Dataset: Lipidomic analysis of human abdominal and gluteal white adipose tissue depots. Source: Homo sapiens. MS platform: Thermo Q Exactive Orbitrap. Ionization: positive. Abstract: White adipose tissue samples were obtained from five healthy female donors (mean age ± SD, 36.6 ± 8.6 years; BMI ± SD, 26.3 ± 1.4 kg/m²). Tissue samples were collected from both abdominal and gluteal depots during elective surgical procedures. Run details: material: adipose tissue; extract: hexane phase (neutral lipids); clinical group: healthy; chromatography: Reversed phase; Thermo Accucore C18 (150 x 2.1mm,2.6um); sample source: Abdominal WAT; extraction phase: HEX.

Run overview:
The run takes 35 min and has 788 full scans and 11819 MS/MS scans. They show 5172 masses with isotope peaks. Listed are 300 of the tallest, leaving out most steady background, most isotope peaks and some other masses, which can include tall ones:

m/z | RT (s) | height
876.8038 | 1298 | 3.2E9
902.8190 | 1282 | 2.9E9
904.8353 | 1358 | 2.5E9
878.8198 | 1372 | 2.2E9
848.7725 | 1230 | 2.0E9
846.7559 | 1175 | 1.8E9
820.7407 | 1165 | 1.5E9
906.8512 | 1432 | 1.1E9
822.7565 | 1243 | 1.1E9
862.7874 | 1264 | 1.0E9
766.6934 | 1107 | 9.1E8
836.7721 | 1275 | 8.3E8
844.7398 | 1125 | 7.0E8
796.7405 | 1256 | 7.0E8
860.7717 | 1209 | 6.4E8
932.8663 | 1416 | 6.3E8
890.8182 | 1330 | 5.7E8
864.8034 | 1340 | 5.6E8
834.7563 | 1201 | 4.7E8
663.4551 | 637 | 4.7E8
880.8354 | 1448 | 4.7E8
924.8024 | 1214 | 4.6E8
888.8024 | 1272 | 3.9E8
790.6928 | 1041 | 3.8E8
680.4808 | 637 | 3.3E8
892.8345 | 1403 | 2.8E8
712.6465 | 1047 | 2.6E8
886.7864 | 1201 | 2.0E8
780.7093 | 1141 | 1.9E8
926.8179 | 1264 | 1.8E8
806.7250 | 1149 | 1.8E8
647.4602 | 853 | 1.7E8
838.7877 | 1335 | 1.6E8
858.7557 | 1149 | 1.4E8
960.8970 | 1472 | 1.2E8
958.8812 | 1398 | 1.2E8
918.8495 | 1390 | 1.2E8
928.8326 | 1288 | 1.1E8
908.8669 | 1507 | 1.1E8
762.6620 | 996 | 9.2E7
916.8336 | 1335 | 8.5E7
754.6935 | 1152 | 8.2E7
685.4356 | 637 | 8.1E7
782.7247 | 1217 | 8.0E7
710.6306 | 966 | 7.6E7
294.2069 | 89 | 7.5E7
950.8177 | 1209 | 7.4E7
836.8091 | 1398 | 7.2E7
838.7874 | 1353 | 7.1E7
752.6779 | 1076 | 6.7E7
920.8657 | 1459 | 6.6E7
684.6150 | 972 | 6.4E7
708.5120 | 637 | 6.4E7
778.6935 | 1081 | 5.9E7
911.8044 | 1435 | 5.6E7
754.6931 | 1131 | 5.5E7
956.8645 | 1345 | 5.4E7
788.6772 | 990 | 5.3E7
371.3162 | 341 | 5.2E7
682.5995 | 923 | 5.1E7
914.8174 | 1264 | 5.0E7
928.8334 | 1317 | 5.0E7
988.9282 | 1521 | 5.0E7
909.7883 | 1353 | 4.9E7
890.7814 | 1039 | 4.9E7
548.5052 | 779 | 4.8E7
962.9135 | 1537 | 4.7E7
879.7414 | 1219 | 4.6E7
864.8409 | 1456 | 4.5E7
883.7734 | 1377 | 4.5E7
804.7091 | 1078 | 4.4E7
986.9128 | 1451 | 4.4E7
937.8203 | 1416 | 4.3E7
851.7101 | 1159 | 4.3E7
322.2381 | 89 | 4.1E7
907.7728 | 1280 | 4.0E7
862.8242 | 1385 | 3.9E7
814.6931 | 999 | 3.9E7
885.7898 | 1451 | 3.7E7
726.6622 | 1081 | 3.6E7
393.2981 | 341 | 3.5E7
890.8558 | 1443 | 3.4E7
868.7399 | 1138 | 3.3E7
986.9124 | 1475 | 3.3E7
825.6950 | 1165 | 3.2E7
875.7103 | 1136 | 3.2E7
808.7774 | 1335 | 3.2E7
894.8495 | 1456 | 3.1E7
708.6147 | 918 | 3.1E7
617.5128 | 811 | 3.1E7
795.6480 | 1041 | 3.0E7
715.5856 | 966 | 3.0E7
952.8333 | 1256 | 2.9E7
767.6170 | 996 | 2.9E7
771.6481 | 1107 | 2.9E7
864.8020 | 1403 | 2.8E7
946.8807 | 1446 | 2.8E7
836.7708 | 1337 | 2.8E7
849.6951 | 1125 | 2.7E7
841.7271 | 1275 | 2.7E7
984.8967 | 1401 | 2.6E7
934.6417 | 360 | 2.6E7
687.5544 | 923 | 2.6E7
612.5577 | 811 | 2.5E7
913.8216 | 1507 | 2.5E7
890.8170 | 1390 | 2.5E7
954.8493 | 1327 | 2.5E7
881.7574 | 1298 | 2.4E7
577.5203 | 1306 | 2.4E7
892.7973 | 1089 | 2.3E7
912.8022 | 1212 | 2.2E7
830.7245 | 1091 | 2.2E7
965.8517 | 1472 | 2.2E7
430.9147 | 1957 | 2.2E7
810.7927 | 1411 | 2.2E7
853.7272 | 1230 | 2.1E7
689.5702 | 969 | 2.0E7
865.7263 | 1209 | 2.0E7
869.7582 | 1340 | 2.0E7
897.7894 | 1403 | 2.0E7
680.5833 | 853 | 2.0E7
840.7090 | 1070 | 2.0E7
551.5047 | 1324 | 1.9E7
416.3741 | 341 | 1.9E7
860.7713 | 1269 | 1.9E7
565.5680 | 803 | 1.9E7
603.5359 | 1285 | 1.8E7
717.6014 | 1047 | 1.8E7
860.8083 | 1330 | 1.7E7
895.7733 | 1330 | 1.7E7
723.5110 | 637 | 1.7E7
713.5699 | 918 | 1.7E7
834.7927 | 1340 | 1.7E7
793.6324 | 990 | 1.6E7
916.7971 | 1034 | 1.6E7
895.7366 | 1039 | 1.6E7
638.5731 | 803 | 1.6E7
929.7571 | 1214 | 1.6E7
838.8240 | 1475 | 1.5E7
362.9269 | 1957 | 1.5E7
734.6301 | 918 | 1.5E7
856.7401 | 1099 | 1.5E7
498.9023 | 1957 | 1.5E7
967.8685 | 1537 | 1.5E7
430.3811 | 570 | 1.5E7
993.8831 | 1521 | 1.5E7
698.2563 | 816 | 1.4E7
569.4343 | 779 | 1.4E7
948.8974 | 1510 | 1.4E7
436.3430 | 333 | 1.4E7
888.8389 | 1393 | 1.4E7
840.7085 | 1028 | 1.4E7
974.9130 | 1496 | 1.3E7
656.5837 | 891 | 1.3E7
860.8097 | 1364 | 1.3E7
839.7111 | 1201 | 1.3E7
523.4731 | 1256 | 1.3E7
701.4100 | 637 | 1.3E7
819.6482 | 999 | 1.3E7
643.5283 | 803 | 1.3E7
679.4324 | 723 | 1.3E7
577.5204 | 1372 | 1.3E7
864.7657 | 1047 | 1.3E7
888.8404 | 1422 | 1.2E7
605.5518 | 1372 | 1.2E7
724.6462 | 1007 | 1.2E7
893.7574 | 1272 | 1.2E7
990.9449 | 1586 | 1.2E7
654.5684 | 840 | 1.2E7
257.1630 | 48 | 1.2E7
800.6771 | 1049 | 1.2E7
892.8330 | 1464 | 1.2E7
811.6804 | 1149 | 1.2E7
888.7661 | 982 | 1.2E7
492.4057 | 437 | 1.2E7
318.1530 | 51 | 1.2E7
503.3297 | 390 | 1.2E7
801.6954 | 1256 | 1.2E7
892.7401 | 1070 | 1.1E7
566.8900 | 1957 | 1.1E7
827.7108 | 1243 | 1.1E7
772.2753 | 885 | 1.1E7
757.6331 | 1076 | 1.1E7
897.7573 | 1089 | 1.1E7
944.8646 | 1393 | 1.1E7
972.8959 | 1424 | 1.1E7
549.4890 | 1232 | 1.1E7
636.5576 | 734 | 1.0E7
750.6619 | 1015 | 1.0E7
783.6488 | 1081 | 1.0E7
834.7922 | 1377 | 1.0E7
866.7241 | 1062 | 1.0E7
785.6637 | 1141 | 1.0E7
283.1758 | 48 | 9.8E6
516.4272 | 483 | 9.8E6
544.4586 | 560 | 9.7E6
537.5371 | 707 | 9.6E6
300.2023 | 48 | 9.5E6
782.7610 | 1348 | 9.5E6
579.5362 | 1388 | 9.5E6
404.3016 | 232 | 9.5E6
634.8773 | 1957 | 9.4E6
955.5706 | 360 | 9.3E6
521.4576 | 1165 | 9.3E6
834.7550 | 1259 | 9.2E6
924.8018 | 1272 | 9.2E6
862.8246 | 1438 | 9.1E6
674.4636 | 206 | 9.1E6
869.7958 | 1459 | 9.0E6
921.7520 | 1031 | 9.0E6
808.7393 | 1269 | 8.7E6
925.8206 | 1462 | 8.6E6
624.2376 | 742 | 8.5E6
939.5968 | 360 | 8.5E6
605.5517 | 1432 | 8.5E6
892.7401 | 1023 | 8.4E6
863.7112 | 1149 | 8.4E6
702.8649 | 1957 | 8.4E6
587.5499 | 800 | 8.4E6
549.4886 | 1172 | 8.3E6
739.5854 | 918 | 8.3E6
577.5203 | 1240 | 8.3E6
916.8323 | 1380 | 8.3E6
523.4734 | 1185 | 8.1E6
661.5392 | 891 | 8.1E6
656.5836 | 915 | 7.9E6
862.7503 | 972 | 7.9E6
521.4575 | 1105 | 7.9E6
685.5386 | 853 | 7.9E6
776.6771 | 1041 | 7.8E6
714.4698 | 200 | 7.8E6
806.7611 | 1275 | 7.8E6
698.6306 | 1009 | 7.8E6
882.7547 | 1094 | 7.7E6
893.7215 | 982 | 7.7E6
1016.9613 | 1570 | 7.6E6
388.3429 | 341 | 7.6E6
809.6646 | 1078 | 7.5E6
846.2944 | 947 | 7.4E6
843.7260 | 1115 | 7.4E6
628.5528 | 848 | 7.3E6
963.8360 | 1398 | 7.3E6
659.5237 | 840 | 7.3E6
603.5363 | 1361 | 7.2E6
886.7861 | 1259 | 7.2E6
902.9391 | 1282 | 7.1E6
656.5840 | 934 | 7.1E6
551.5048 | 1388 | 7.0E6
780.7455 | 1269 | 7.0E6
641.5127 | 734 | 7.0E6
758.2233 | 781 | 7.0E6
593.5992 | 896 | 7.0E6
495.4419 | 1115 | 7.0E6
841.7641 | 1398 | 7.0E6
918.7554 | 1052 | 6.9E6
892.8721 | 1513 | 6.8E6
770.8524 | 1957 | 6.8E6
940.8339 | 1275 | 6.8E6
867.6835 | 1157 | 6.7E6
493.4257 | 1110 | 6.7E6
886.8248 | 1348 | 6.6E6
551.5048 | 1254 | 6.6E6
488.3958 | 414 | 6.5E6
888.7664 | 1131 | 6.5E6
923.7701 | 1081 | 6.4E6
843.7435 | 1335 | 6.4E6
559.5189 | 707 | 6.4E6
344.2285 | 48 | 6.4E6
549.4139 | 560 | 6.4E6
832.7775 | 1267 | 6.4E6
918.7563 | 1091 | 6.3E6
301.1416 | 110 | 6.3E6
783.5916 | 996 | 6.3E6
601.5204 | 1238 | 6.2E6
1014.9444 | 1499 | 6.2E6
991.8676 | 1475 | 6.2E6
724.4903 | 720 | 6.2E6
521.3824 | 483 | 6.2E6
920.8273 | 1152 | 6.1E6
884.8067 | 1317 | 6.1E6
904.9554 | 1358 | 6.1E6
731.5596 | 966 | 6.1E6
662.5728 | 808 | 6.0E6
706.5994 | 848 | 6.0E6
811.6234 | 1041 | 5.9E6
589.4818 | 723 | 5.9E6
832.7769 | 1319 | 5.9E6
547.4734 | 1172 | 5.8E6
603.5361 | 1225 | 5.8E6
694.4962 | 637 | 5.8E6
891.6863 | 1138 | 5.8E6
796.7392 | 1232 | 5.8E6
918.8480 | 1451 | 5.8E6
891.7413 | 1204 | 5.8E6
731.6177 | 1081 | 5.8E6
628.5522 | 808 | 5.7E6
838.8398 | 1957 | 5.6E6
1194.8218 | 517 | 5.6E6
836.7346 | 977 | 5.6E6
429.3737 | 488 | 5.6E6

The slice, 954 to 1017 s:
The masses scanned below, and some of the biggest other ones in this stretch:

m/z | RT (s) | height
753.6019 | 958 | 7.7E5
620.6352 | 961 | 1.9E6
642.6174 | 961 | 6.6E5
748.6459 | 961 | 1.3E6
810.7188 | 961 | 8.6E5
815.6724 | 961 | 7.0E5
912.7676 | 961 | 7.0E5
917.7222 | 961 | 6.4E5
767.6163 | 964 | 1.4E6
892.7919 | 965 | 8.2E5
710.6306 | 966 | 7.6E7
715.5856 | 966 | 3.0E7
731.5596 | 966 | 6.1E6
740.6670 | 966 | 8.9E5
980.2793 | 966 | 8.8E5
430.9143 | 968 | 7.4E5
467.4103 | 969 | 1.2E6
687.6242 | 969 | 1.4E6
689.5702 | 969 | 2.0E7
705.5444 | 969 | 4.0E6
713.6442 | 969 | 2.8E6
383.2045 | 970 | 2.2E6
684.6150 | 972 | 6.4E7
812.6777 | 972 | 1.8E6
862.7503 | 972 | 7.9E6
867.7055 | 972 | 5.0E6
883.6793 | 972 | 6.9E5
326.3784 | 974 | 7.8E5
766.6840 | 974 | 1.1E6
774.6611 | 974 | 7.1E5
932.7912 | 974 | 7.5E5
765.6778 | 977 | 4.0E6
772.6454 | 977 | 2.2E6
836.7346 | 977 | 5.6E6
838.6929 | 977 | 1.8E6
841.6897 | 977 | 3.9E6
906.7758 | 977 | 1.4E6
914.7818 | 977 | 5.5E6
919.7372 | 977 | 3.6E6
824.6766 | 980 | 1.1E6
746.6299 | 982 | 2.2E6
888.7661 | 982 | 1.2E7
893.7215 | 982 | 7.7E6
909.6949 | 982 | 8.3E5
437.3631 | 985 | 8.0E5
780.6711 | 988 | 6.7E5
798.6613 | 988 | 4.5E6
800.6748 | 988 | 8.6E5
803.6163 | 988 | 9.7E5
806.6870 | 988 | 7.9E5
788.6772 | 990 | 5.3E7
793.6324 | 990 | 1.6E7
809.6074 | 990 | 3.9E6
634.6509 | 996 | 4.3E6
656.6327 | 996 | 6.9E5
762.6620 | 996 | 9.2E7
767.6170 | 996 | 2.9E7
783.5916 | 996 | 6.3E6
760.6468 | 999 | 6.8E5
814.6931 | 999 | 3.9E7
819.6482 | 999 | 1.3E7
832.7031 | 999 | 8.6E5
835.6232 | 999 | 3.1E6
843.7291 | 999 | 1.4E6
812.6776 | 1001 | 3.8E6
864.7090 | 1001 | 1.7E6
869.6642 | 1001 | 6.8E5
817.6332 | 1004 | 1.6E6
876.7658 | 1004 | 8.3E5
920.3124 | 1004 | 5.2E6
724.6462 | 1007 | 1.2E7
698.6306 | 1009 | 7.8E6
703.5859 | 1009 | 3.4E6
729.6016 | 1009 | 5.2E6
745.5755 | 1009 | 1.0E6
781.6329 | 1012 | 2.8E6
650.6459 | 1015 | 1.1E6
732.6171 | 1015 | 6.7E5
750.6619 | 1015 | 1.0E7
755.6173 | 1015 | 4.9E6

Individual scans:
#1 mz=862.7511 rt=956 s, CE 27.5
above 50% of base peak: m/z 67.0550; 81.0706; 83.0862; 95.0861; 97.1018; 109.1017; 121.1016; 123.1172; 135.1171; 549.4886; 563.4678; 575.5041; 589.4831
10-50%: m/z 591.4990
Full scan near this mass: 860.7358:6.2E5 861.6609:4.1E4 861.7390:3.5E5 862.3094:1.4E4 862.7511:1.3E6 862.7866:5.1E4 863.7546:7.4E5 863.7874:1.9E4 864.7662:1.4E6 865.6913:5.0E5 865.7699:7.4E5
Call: Best ion formula, uncertain: C53H100NO7+.
Annotated peaks:
  67.0550: C5H7+
  81.0706: C6H9+
  83.0862: C6H11+
  95.0861: C7H11+
  97.1018: C7H13+
  109.1017: C8H13+
  549.4886: C35H65O4+
  563.4678: C35H63O5+
  575.5041: C37H67O4+

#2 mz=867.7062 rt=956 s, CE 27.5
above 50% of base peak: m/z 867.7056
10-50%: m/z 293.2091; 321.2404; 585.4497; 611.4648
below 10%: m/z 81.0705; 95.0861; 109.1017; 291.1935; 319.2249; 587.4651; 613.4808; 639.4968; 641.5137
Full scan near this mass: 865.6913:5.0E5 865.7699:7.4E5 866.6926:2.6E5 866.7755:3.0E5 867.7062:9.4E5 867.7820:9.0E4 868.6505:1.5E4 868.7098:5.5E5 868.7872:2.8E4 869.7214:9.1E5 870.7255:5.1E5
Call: Appears at about the same time as scan 1, and together they fit one molecule, C53H96O7, as [M+NH4]+ there and [M+Na]+ here. That would make the ion C53H96NaO7+.
Annotated peaks:
  81.0705: C6H9+
  95.0861: C7H11+
  109.1017: C8H13+
  291.1935: C16H28NaO3+
  293.2091: C16H30NaO3+
  319.2249: C18H32NaO3+
  585.4497: C35H62NaO5+
  639.4968: C39H68NaO5+
  641.5137: C39H70NaO5+
  867.7056: C53H96NaO7+ precursor

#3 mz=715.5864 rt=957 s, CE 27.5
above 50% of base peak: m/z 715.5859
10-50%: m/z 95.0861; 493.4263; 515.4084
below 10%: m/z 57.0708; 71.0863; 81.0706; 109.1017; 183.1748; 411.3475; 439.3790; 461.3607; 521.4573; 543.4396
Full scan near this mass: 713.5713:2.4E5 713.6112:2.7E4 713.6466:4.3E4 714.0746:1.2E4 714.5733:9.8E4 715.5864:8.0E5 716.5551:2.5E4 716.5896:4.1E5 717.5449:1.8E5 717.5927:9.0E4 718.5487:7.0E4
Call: Ion C43H80NaO6+, likely [M+Na]+ of C43H80O6; structure open. (p = 0.98). Class: Glycerolipids.
Annotated peaks:
  57.0708: C4H9+
  71.0863: C5H11+
  81.0706: C6H9+
  95.0861: C7H11+
  109.1017: C8H13+
  183.1748: C12H23O+
  515.4084: C31H56NaO4+
  543.4396: C33H60NaO4+
  715.5859: C43H80NaO6+ precursor

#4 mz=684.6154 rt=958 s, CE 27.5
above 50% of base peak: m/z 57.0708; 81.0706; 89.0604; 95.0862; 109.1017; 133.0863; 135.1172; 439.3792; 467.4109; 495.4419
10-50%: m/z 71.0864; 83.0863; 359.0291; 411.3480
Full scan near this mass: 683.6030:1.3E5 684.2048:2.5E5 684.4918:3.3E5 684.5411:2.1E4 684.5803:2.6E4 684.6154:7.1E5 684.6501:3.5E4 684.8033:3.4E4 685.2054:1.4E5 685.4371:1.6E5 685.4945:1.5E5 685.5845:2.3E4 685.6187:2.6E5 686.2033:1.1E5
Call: Composition C41H82NO6+; not identified further. (p = 0.94). Class: Glycerolipids.
Annotated peaks:
  57.0708: C4H9+
  71.0864: C5H11+
  81.0706: C6H9+
  83.0863: C6H11+
  95.0862: C7H11+
  109.1017: C8H13+
  411.3480: C25H47O4+
  439.3792: C27H51O4+
  467.4109: C29H55O4+
  495.4419: C31H59O4+

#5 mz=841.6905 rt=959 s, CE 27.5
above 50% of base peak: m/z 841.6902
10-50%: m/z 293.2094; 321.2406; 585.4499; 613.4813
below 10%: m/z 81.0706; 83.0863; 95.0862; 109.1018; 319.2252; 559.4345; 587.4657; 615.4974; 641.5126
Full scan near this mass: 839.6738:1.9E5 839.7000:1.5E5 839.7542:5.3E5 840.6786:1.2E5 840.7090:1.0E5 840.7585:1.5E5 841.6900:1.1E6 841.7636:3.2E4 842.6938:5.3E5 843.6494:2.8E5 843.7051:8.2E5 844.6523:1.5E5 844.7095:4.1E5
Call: Best ion formula, uncertain: C51H94NaO7+.
Annotated peaks:
  81.0706: C6H9+
  83.0863: C6H11+
  95.0862: C7H11+
  109.1018: C8H13+
  293.2094: C16H30NaO3+
  319.2252: C18H32NaO3+
  321.2406: C18H34NaO3+
  559.4345: C33H60NaO5+
  585.4499: C35H62NaO5+
  587.4657: C35H64NaO5+
  613.4813: C37H66NaO5+
  615.4974: C37H68NaO5+
  641.5126: C39H70NaO5+
  841.6902: C51H94NaO7+ precursor

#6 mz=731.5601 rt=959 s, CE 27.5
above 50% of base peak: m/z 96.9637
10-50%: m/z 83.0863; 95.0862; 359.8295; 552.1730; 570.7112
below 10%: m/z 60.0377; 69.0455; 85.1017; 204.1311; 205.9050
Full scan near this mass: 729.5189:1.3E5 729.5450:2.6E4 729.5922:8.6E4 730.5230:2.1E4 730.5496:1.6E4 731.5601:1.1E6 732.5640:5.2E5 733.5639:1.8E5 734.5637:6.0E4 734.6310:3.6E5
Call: Appears at about the same time as scan 3, and the two masses fit one molecule, C43H80O6, as [M+Na]+ there and [M+K]+ here. That would make the ion C43H80KO6+.

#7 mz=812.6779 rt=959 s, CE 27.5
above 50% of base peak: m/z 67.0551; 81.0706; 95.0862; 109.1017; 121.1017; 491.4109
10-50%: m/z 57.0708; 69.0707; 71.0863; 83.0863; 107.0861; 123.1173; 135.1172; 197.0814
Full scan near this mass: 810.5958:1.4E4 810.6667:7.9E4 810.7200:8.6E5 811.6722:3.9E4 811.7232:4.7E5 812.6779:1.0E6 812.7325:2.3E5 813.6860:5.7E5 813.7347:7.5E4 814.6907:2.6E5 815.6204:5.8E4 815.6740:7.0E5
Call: Ion C51H90NO6+, likely [M+NH4]+ of C51H86O6; structure open. (p = 0.89).
Annotated peaks:
  57.0708: C4H9+
  67.0551: C5H7+
  69.0707: C5H9+
  71.0863: C5H11+
  81.0706: C6H9+
  83.0863: C6H11+
  95.0862: C7H11+
  107.0861: C8H11+
  109.1017: C8H13+
  197.0814: C10H13O4+
  491.4109: C31H55O4+

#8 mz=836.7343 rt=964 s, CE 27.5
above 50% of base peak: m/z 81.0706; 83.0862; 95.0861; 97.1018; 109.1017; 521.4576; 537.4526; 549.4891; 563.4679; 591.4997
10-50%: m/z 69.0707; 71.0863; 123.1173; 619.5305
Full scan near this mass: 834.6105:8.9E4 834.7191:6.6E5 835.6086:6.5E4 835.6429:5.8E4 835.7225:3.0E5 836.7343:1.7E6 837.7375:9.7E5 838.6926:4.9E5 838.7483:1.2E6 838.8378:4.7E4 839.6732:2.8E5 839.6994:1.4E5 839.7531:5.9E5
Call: Best ion formula, uncertain: C51H98NO7+.
Annotated peaks:
  69.0707: C5H9+
  71.0863: C5H11+
  81.0706: C6H9+
  83.0862: C6H11+
  95.0861: C7H11+
  97.1018: C7H13+
  109.1017: C8H13+
  521.4576: C33H61O4+
  537.4526: C33H61O5+
  549.4891: C35H65O4+
  563.4679: C35H63O5+
  591.4997: C37H67O5+
  619.5305: C39H71O5+

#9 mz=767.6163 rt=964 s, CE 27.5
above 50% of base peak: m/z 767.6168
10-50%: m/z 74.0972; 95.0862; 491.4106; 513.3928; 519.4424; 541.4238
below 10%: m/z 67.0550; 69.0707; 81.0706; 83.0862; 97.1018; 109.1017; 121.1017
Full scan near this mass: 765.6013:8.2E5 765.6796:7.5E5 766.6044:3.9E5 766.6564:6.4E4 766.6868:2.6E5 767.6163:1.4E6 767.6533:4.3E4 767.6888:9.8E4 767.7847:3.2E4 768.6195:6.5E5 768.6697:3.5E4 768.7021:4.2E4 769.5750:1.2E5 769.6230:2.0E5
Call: Best ion formula, uncertain: C47H84NaO6+.
Annotated peaks:
  67.0550: C5H7+
  69.0707: C5H9+
  81.0706: C6H9+
  83.0862: C6H11+
  95.0862: C7H11+
  97.1018: C7H13+
  109.1017: C8H13+
  513.3928: C31H54NaO4+
  541.4238: C33H58NaO4+
  767.6168: C47H84NaO6+ precursor

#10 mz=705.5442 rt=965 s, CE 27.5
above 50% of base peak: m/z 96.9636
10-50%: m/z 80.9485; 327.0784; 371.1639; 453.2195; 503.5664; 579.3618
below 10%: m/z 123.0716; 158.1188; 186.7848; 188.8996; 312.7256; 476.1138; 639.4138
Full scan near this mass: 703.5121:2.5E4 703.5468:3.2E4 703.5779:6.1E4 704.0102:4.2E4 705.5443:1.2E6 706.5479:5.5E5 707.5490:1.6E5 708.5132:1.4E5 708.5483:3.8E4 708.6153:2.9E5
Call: Comes out with scan 4, and the two masses fit one molecule, C41H78O6, as [M+NH4]+ there and [M+K]+ here. Without that clue: Best ion formula, uncertain: C39H78O8P+. This scan alone may not settle the call. Much of the strong signal is not assigned to this ion.

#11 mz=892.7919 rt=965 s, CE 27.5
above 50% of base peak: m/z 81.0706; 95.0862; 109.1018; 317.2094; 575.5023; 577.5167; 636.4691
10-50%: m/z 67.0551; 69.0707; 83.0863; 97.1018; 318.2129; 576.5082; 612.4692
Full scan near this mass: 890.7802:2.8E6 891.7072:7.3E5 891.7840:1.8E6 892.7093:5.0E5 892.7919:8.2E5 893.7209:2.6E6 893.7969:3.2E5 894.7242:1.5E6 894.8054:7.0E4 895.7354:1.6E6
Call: Best ion formula, uncertain: C55H104NO7+. What was isolated is the M+2 isotope of that ion. (p = 0.80)

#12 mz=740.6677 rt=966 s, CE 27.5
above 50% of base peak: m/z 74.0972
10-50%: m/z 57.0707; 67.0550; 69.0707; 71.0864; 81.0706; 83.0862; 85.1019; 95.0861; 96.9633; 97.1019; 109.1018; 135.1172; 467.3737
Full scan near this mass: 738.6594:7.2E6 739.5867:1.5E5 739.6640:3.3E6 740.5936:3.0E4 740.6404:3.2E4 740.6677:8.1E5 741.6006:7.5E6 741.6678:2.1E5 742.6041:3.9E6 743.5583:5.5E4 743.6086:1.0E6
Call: Formula candidates: C47H86N3O3+ 0.55. Under C47H86N3O3+: fragment formulas: 109.1018 C8H13+, 97.1019 C7H13+, 95.0861 C7H11+, 85.1019 C6H13+, 83.0862 C6H11+, 81.0706 C6H9+, 74.0972 C4H12N+, 71.0864 C5H11+, 69.0707 C5H9+, 67.0550 C5H7+, 57.0707 C4H9+.

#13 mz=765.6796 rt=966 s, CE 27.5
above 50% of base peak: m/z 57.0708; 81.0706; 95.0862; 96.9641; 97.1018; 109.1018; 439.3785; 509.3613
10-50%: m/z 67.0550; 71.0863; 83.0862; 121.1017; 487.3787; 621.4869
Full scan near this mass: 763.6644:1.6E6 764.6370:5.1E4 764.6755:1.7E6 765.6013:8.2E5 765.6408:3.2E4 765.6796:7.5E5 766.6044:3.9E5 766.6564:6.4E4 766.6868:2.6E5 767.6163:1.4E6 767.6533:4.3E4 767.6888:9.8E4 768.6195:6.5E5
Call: By mass alone: 109.1018 C8H13+, 97.1018 C7H13+, 95.0862 C7H11+, 83.0862 C6H11+, 81.0706 C6H9+, 71.0863 C5H11+, 67.0550 C5H7+. The spectrum may be mixed.

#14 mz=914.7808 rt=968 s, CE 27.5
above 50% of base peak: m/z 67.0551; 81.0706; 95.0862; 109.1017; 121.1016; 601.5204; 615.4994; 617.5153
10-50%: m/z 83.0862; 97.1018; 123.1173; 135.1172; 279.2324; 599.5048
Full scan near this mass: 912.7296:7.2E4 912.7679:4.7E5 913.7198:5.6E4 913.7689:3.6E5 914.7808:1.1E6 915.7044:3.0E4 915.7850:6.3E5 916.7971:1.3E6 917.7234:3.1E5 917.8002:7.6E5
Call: Best ion formula, uncertain: C57H104NO7+.
Annotated peaks:
  67.0551: C5H7+
  81.0706: C6H9+
  83.0862: C6H11+
  95.0862: C7H11+
  97.1018: C7H13+
  109.1017: C8H13+
  279.2324: C18H31O2+
  599.5048: C39H67O4+
  601.5204: C39H69O4+
  615.4994: C39H67O5+
  617.5153: C39H69O5+

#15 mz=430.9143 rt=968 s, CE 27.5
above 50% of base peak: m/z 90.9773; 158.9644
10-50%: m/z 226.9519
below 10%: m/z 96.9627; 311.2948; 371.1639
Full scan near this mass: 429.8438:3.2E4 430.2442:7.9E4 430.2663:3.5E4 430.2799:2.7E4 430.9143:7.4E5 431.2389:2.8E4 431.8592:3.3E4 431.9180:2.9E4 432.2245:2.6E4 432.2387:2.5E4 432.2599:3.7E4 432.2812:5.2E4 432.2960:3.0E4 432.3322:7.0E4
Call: Likely salt cluster ion. (p = 0.84)

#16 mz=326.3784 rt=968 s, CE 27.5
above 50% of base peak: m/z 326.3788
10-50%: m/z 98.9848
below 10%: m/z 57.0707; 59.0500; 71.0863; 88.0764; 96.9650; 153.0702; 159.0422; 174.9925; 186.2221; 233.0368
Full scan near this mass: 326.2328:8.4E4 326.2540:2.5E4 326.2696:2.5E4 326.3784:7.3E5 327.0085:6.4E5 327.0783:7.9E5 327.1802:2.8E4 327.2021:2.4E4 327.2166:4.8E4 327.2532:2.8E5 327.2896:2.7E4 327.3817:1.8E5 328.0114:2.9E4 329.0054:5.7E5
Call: Best ion formula, uncertain: C22H48N+.

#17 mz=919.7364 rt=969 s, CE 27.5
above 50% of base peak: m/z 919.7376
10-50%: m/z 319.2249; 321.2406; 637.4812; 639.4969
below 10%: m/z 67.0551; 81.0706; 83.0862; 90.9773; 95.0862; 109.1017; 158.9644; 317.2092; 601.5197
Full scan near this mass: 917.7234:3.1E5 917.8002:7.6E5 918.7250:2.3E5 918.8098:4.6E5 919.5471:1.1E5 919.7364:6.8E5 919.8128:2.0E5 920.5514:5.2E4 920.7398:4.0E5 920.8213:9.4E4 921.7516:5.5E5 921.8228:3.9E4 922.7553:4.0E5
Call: Best ion formula, uncertain: C57H100NaO7+.
Annotated peaks:
  67.0551: C5H7+
  81.0706: C6H9+
  83.0862: C6H11+
  95.0862: C7H11+
  109.1017: C8H13+
  317.2092: C18H30NaO3+
  319.2249: C18H32NaO3+
  321.2406: C18H34NaO3+
  601.5197: C37H70NaO4+
  637.4812: C39H66NaO5+
  639.4969: C39H68NaO5+
  919.7376: C57H100NaO7+ precursor

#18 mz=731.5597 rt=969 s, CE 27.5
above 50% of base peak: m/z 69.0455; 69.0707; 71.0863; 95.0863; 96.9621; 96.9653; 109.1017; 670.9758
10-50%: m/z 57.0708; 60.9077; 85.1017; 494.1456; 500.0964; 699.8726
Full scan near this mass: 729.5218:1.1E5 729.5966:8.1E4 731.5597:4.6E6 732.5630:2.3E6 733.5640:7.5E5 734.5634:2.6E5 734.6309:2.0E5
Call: This mass peaks at the same time as that of scan 3, and the two masses fit one molecule, C43H80O6, as [M+Na]+ there and [M+K]+ here. The ion is then C43H80KO6+.

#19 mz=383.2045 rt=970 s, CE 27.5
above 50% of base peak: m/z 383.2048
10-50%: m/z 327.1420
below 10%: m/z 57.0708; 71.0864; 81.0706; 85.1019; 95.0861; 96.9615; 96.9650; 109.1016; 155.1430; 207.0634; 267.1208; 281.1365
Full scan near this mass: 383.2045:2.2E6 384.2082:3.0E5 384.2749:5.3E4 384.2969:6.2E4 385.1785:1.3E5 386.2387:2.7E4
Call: Likely Tributyl citrate, CCCCOC(=O)CC(O)(CC(=O)OCCCC)C(=O)OCCCC (C18H32O7, [M+Na]+). (p = 0.88).
Ranked candidates for C18H32O7 [M+Na]+:
  Tributyl citrate, CCCCOC(=O)CC(O)(CC(=O)OCCCC)C(=O)OCCCC (88%)
  tris(2-methylpropyl) 2-hydroxypropane-1,2,3-tricarboxylate, CC(C)COC(=O)CC(O)(CC(=O)OCC(C)C)C(=O)OCC(C)C (6%)
  other (6%)
Annotated peaks:
  57.0708: C4H9+
  71.0864: C5H11+
  81.0706: C6H9+
  85.1019: C6H13+
  95.0861: C7H11+
  109.1016: C8H13+
  155.1430: C10H19O+
  207.0634: C9H12NaO4+
  267.1208: C12H20NaO5+
  281.1365: C13H22NaO5+
  327.1420: C14H24NaO7+
  383.2048: C18H32NaO7+ precursor

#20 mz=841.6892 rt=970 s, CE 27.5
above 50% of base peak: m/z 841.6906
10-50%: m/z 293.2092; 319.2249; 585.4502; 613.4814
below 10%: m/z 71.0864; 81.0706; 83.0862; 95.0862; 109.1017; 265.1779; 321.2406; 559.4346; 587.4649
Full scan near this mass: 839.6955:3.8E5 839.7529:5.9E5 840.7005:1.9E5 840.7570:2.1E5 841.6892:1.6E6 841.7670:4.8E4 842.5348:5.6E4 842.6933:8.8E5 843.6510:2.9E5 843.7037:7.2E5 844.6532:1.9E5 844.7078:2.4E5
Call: Best ion formula, uncertain: C51H94NaO7+.
Annotated peaks:
  71.0864: C5H11+
  81.0706: C6H9+
  83.0862: C6H11+
  95.0862: C7H11+
  109.1017: C8H13+
  265.1779: C14H26NaO3+
  293.2092: C16H30NaO3+
  319.2249: C18H32NaO3+
  321.2406: C18H34NaO3+
  559.4346: C33H60NaO5+
  585.4502: C35H62NaO5+
  613.4814: C37H66NaO5+
  841.6906: C51H94NaO7+ precursor

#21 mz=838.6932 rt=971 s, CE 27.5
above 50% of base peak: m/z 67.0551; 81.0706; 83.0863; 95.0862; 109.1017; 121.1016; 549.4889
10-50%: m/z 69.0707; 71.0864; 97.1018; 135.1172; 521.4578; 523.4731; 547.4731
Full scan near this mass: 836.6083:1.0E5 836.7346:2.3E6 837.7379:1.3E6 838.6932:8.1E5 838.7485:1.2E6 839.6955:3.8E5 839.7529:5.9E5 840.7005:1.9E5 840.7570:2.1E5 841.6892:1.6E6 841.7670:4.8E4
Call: Ion C53H92NO6+, likely [M+NH4]+ of C53H88O6; structure open. (p = 0.80) The spectrum may be mixed.
Annotated peaks:
  67.0551: C5H7+
  69.0707: C5H9+
  71.0864: C5H11+
  81.0706: C6H9+
  83.0863: C6H11+
  95.0862: C7H11+
  97.1018: C7H13+
  109.1017: C8H13+
  521.4578: C33H61O4+
  523.4731: C33H63O4+
  547.4731: C35H63O4+
  549.4889: C35H65O4+

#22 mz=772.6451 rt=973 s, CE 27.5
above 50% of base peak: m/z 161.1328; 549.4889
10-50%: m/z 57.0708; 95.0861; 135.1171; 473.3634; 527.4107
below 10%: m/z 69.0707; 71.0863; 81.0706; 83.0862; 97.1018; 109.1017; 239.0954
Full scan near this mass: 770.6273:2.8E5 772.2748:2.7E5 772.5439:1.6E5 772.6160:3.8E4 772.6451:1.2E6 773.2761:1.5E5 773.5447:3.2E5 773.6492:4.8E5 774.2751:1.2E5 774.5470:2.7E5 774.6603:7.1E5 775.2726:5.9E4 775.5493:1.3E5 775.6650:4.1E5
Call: Best ion formula, uncertain: C48H86NO6+.
Annotated peaks:
  57.0708: C4H9+
  69.0707: C5H9+
  71.0863: C5H11+
  81.0706: C6H9+
  83.0862: C6H11+
  95.0861: C7H11+
  97.1018: C7H13+
  109.1017: C8H13+
  161.1328: C12H17+
  473.3634: C30H49O4+
  527.4107: C34H55O4+
  549.4889: C35H65O4+

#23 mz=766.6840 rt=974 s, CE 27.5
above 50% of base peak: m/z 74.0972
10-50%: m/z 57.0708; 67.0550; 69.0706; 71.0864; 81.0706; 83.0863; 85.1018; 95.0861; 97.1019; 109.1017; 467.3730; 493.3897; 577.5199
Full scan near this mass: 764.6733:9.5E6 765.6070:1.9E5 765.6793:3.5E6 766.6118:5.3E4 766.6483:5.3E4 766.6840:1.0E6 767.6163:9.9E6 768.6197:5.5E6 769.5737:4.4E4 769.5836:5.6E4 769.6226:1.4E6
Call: By mass alone: 109.1017 C8H13+, 97.1019 C7H13+, 95.0861 C7H11+, 85.1018 C6H13+, 83.0863 C6H11+, 81.0706 C6H9+, 74.0972 C4H12N+, 71.0864 C5H11+, 69.0706 C5H9+, 67.0550 C5H7+.

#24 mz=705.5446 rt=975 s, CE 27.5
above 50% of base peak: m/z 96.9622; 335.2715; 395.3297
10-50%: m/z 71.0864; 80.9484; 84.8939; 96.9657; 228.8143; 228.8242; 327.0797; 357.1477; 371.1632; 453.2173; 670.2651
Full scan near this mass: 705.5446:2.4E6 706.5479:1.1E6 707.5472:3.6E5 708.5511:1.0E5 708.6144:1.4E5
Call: This mass peaks at the same time as that of scan 4, and the two masses fit one molecule, C41H78O6, as [M+NH4]+ there and [M+K]+ here. So this ion is probably C41H78KO6+.

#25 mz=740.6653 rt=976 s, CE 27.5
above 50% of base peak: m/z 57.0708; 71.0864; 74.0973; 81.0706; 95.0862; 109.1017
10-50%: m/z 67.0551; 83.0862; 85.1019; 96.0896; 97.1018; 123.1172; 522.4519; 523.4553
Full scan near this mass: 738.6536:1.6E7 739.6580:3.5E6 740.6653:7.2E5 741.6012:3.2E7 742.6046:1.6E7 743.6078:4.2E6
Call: By mass alone: 109.1017 C8H13+, 97.1018 C7H13+, 95.0862 C7H11+, 85.1019 C6H13+, 83.0862 C6H11+, 81.0706 C6H9+, 74.0973 C4H12N+, 71.0864 C5H11+, 67.0551 C5H7+.

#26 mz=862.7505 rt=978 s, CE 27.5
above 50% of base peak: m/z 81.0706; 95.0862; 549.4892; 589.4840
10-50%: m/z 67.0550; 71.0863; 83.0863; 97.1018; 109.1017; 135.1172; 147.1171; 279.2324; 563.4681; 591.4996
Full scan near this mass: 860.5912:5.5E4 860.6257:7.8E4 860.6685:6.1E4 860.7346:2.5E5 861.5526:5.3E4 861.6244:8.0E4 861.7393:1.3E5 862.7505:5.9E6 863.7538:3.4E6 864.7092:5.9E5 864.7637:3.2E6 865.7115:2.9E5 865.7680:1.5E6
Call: Best ion formula, uncertain: C53H100NO7+.
Annotated peaks:
  67.0550: C5H7+
  71.0863: C5H11+
  81.0706: C6H9+
  83.0863: C6H11+
  95.0862: C7H11+
  97.1018: C7H13+
  109.1017: C8H13+
  147.1171: C11H15+
  279.2324: C18H31O2+
  549.4892: C35H65O4+
  563.4681: C35H63O5+
  589.4840: C37H65O5+
  591.4996: C37H67O5+

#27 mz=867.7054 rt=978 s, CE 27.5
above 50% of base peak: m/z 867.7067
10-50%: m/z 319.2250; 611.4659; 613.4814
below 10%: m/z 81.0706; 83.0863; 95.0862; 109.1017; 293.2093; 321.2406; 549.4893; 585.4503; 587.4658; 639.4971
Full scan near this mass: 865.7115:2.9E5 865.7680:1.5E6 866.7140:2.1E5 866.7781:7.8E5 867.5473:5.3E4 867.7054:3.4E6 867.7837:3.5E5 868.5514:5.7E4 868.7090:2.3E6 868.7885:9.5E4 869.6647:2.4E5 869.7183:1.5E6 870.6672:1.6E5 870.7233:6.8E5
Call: This mass peaks at the same time as that of scan 1, and together they fit one molecule, C53H96O7, as [M+NH4]+ there and [M+Na]+ here. That would make the ion C53H96NaO7+.
Annotated peaks:
  81.0706: C6H9+
  83.0863: C6H11+
  95.0862: C7H11+
  109.1017: C8H13+
  293.2093: C16H30NaO3+
  319.2250: C18H32NaO3+
  321.2406: C18H34NaO3+
  585.4503: C35H62NaO5+
  587.4658: C35H64NaO5+
  611.4659: C37H64NaO5+
  613.4814: C37H66NaO5+
  639.4971: C39H68NaO5+
  867.7067: C53H96NaO7+ precursor

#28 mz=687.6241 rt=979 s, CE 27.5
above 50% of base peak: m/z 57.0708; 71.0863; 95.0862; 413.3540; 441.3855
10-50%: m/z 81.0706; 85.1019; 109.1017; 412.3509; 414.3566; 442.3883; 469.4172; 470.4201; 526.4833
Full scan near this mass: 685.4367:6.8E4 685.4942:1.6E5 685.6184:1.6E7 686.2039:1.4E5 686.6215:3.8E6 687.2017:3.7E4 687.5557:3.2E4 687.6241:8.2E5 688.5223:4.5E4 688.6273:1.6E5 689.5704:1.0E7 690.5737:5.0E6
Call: By mass alone: 109.1017 C8H13+, 95.0862 C7H11+, 85.1019 C6H13+, 81.0706 C6H9+, 71.0863 C5H11+.

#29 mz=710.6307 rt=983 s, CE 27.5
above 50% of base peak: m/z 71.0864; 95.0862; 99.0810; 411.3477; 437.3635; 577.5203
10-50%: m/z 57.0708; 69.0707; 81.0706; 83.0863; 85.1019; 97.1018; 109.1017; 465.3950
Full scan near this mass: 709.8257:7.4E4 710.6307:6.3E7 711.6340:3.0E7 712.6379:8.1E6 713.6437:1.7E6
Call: This mass peaks at the same time as that of scan 3, and together they fit one molecule, C43H80O6, as [M+Na]+ there and [M+NH4]+ here. Level 3: TG 40:1 | C43H80O6 | [M+NH4]+.
Annotated peaks:
  57.0708: C4H9+
  69.0707: C5H9+
  71.0864: C5H11+
  81.0706: C6H9+
  83.0863: C6H11+
  85.1019: C6H13+
  95.0862: C7H11+
  97.1018: C7H13+
  99.0810: C6H11O+
  109.1017: C8H13+
  411.3477: C25H47O4+
  437.3635: C27H49O4+
  465.3950: C29H53O4+
  577.5203: C37H69O4+

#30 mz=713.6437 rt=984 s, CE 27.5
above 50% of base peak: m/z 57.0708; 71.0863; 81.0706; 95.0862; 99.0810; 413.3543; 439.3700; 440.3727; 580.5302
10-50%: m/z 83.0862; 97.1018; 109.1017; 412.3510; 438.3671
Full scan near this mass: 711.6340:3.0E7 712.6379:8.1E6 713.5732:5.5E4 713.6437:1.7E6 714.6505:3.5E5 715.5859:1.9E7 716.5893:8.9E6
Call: Best ion formula, uncertain: C42H85N2O6+. This ion alone may not settle the call.

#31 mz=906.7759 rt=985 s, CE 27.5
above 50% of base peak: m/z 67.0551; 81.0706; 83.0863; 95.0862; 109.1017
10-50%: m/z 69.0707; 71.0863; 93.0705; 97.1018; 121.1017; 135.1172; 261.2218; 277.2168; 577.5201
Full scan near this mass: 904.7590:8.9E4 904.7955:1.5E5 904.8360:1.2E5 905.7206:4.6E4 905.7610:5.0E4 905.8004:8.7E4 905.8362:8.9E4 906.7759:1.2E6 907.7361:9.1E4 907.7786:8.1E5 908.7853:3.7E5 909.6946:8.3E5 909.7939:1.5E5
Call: Best ion formula, uncertain: C55H104NO8+.
Annotated peaks:
  67.0551: C5H7+
  69.0707: C5H9+
  71.0863: C5H11+
  81.0706: C6H9+
  83.0863: C6H11+
  93.0705: C7H9+
  95.0862: C7H11+
  97.1018: C7H13+
  109.1017: C8H13+
  261.2218: C18H29O+
  277.2168: C18H29O2+
  577.5201: C37H69O4+

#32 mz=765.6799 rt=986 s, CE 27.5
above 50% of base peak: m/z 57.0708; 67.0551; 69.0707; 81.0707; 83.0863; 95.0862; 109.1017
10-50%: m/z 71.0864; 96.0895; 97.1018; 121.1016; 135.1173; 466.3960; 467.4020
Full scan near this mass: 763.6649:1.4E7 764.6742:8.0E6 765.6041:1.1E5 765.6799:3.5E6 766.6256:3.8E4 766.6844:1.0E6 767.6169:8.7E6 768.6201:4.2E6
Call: By mass alone: 109.1017 C8H13+, 97.1018 C7H13+, 95.0862 C7H11+, 83.0863 C6H11+, 81.0707 C6H9+, 71.0864 C5H11+, 69.0707 C5H9+, 67.0551 C5H7+.

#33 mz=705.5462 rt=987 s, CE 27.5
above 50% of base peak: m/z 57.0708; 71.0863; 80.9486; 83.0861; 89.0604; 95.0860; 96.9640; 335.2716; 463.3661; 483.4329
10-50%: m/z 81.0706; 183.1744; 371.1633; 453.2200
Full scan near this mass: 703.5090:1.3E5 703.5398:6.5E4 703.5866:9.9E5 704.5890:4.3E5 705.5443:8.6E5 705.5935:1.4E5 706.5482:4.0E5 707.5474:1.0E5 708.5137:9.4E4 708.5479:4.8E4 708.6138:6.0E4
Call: This mass peaks at the same time as that of scan 4, and together they fit one molecule, C41H78O6, as [M+NH4]+ there and [M+K]+ here. From this scan alone: Best ion formula, uncertain: C39H78O8P+. This scan alone may not settle the call.

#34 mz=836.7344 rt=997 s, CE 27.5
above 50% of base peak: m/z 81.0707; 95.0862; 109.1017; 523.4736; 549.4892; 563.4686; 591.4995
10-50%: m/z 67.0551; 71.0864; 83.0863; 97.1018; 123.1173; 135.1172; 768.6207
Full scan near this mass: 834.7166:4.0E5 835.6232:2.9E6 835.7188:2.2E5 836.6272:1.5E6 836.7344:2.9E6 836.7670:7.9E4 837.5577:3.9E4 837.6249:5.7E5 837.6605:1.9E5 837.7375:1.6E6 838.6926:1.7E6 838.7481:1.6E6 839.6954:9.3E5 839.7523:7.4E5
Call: Best ion formula, uncertain: C51H98NO7+. (p = 0.89).
Annotated peaks:
  67.0551: C5H7+
  71.0864: C5H11+
  81.0707: C6H9+
  83.0863: C6H11+
  95.0862: C7H11+
  97.1018: C7H13+
  109.1017: C8H13+
  523.4736: C33H63O4+
  549.4892: C35H65O4+
  563.4686: C35H63O5+
  591.4995: C37H67O5+

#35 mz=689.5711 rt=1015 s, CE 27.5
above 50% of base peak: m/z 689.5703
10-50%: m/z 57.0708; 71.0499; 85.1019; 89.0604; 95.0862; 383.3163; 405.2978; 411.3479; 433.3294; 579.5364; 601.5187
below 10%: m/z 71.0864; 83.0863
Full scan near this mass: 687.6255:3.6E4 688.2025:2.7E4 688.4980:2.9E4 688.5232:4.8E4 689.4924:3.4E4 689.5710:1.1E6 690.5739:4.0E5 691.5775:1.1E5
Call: This mass peaks at the same time as that of scan 4, and together they fit one molecule, C41H78O6, as [M+NH4]+ there and [M+Na]+ here. So this ion is probably C41H78NaO6+.
Annotated peaks:
  57.0708: C4H9+
  71.0499: C4H7O+
  71.0864: C5H11+
  83.0863: C6H11+
  85.1019: C6H13+
  95.0862: C7H11+
  433.3294: C25H46NaO4+
  601.5187: C37H70NaO4+
  689.5703: C41H78NaO6+ precursor

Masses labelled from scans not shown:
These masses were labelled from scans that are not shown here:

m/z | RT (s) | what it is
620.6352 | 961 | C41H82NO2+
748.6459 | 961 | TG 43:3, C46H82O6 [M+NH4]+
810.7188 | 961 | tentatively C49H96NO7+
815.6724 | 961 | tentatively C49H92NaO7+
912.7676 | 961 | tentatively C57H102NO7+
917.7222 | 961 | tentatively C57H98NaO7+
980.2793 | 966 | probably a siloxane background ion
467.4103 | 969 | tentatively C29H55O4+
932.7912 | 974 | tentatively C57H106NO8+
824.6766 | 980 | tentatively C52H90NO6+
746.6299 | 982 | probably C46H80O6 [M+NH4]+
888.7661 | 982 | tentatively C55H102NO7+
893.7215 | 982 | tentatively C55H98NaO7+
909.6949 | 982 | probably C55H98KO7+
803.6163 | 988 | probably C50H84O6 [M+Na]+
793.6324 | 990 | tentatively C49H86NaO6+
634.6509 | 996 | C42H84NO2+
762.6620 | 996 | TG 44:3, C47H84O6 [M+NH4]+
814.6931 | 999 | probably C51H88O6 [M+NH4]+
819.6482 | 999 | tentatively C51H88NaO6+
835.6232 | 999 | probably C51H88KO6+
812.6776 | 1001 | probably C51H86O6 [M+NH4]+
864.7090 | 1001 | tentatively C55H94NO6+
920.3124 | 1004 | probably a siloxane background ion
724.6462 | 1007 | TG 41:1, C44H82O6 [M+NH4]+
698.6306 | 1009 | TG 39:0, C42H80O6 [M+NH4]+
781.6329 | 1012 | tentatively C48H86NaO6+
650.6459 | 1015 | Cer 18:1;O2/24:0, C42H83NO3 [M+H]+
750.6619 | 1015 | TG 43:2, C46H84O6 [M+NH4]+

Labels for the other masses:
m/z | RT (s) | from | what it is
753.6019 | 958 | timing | probably [M+Na]+ of the molecule that gives 748.6459 (TG 43:3)
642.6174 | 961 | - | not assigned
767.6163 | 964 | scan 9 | tentatively C47H84NaO6+
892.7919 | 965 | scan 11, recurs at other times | perhaps an isotope peak of C55H104NO7+ (perhaps background, or a peak's tail)
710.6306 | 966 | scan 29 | TG 40:1, C43H80O6 [M+NH4]+
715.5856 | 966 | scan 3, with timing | probably [M+Na]+ of the molecule that gives 710.6306 (TG 40:1)
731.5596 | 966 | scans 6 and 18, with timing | probably [M+K]+ of the molecule that gives 710.6306 (TG 40:1)
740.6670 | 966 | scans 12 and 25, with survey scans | probably an isotope peak of 736.6461
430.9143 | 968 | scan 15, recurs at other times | probably a salt cluster ion (perhaps background, or a peak's tail)
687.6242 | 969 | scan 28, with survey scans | probably an isotope peak of 684.6150
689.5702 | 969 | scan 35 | probably C41H78O6 [M+Na]+
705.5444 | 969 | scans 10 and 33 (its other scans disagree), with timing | tentatively C39H78O8P+ (the spectrum may be mixed), though it may just be [M+K]+ of the molecule that gives 689.5702 (C41H78O6)
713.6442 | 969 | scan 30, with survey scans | probably an isotope peak of 710.6306, and not the ion that its scan alone suggests
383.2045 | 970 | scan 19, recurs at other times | likely Tributyl citrate, C18H32O7 [M+Na]+, usually a lab contaminant (perhaps background, or a peak's tail)
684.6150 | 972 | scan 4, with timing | probably [M+NH4]+ of the molecule that gives 689.5702 (C41H78O6)
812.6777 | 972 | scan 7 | probably C51H86O6 [M+NH4]+
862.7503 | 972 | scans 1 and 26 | tentatively C53H100NO7+, which with 867.7055 and 883.6793 fits [M+NH4]+ of C53H96O7
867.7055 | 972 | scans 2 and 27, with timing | probably [M+Na]+ of the molecule that gives 862.7503 (tentatively C53H96O7)
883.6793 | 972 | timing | probably [M+K]+ of the molecule that gives 862.7503 (tentatively C53H96O7)
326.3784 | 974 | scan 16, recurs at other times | tentatively C22H48N+ (perhaps background, or a peak's tail)
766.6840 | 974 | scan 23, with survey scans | probably an isotope peak of 765.6778
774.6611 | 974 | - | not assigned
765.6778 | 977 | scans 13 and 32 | not assigned
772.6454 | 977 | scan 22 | tentatively C48H86NO6+
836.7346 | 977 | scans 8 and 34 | tentatively C51H98NO7+
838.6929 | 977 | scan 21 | probably C53H88O6 [M+NH4]+ (the spectrum may be mixed)
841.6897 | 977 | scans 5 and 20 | tentatively C51H94NaO7+
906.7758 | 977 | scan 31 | tentatively C55H104NO8+
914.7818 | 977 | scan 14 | tentatively C57H104NO7+
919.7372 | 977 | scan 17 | tentatively C57H100NaO7+
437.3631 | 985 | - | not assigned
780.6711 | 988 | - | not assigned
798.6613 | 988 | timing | probably [M+NH4]+ of the molecule that gives 803.6163 (C50H84O6)
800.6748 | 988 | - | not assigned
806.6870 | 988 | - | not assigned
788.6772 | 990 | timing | probably [M+NH4]+ of the molecule that gives 793.6324 (tentatively C49H86O6)
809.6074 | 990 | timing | probably [M+K]+ of the molecule that gives 793.6324 (tentatively C49H86O6)
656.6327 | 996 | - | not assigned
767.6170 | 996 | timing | probably [M+Na]+ of the molecule that gives 762.6620 (TG 44:3)
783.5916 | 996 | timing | probably [M+K]+ of the molecule that gives 762.6620 (TG 44:3)
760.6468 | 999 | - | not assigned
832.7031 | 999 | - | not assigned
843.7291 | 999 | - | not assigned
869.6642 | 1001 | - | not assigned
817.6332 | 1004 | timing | probably [M+Na]+ of the molecule that gives 812.6776 (C51H86O6)
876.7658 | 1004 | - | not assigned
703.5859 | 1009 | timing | probably [M+Na]+ of the molecule that gives 698.6306 (TG 39:0)
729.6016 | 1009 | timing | probably [M+Na]+ of the molecule that gives 724.6462 (TG 41:1)
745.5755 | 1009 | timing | probably [M+K]+ of the molecule that gives 724.6462 (TG 41:1)
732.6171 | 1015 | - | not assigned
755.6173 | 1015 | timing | probably [M+Na]+ of the molecule that gives 750.6619 (TG 43:2)

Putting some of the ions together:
- At 961 s, 2 masses probably come from one molecule, TG 43:3 (C46H82O6): 748.6459 [M+NH4]+ and 753.6019 [M+Na]+.
- At 966 s, 3 masses probably come from one molecule, TG 40:1 (C43H80O6): 710.6306 [M+NH4]+, 715.5856 [M+Na]+ and 731.5596 [M+K]+.
- At 969 s, 2 masses probably come from one molecule, C41H78O6: 689.5702 [M+Na]+ and 684.6150 [M+NH4]+.
- At 972 s, 3 masses probably come from one molecule, C53H96O7: 862.7503 [M+NH4]+, 867.7055 [M+Na]+ and 883.6793 [M+K]+.
- At 988 s, 2 masses probably come from one molecule, C50H84O6: 803.6163 [M+Na]+ and 798.6613 [M+NH4]+.
- At 990 s, 3 masses probably come from one molecule, C49H86O6: 793.6324 [M+Na]+, 788.6772 [M+NH4]+ and 809.6074 [M+K]+.
- At 996 s, 3 masses probably come from one molecule, TG 44:3 (C47H84O6): 762.6620 [M+NH4]+, 767.6170 [M+Na]+ and 783.5916 [M+K]+.
- At 1001 s, 2 masses probably come from one molecule, C51H86O6: 812.6776 [M+NH4]+ and 817.6332 [M+Na]+.
- At 1007 s, 3 masses probably come from one molecule, TG 41:1 (C44H82O6): 724.6462 [M+NH4]+, 729.6016 [M+Na]+ and 745.5755 [M+K]+.
- At 1009 s, 2 masses probably come from one molecule, TG 39:0 (C42H80O6): 698.6306 [M+NH4]+ and 703.5859 [M+Na]+.
- At 1015 s, 2 masses probably come from one molecule, TG 43:2 (C46H84O6): 750.6619 [M+NH4]+ and 755.6173 [M+Na]+.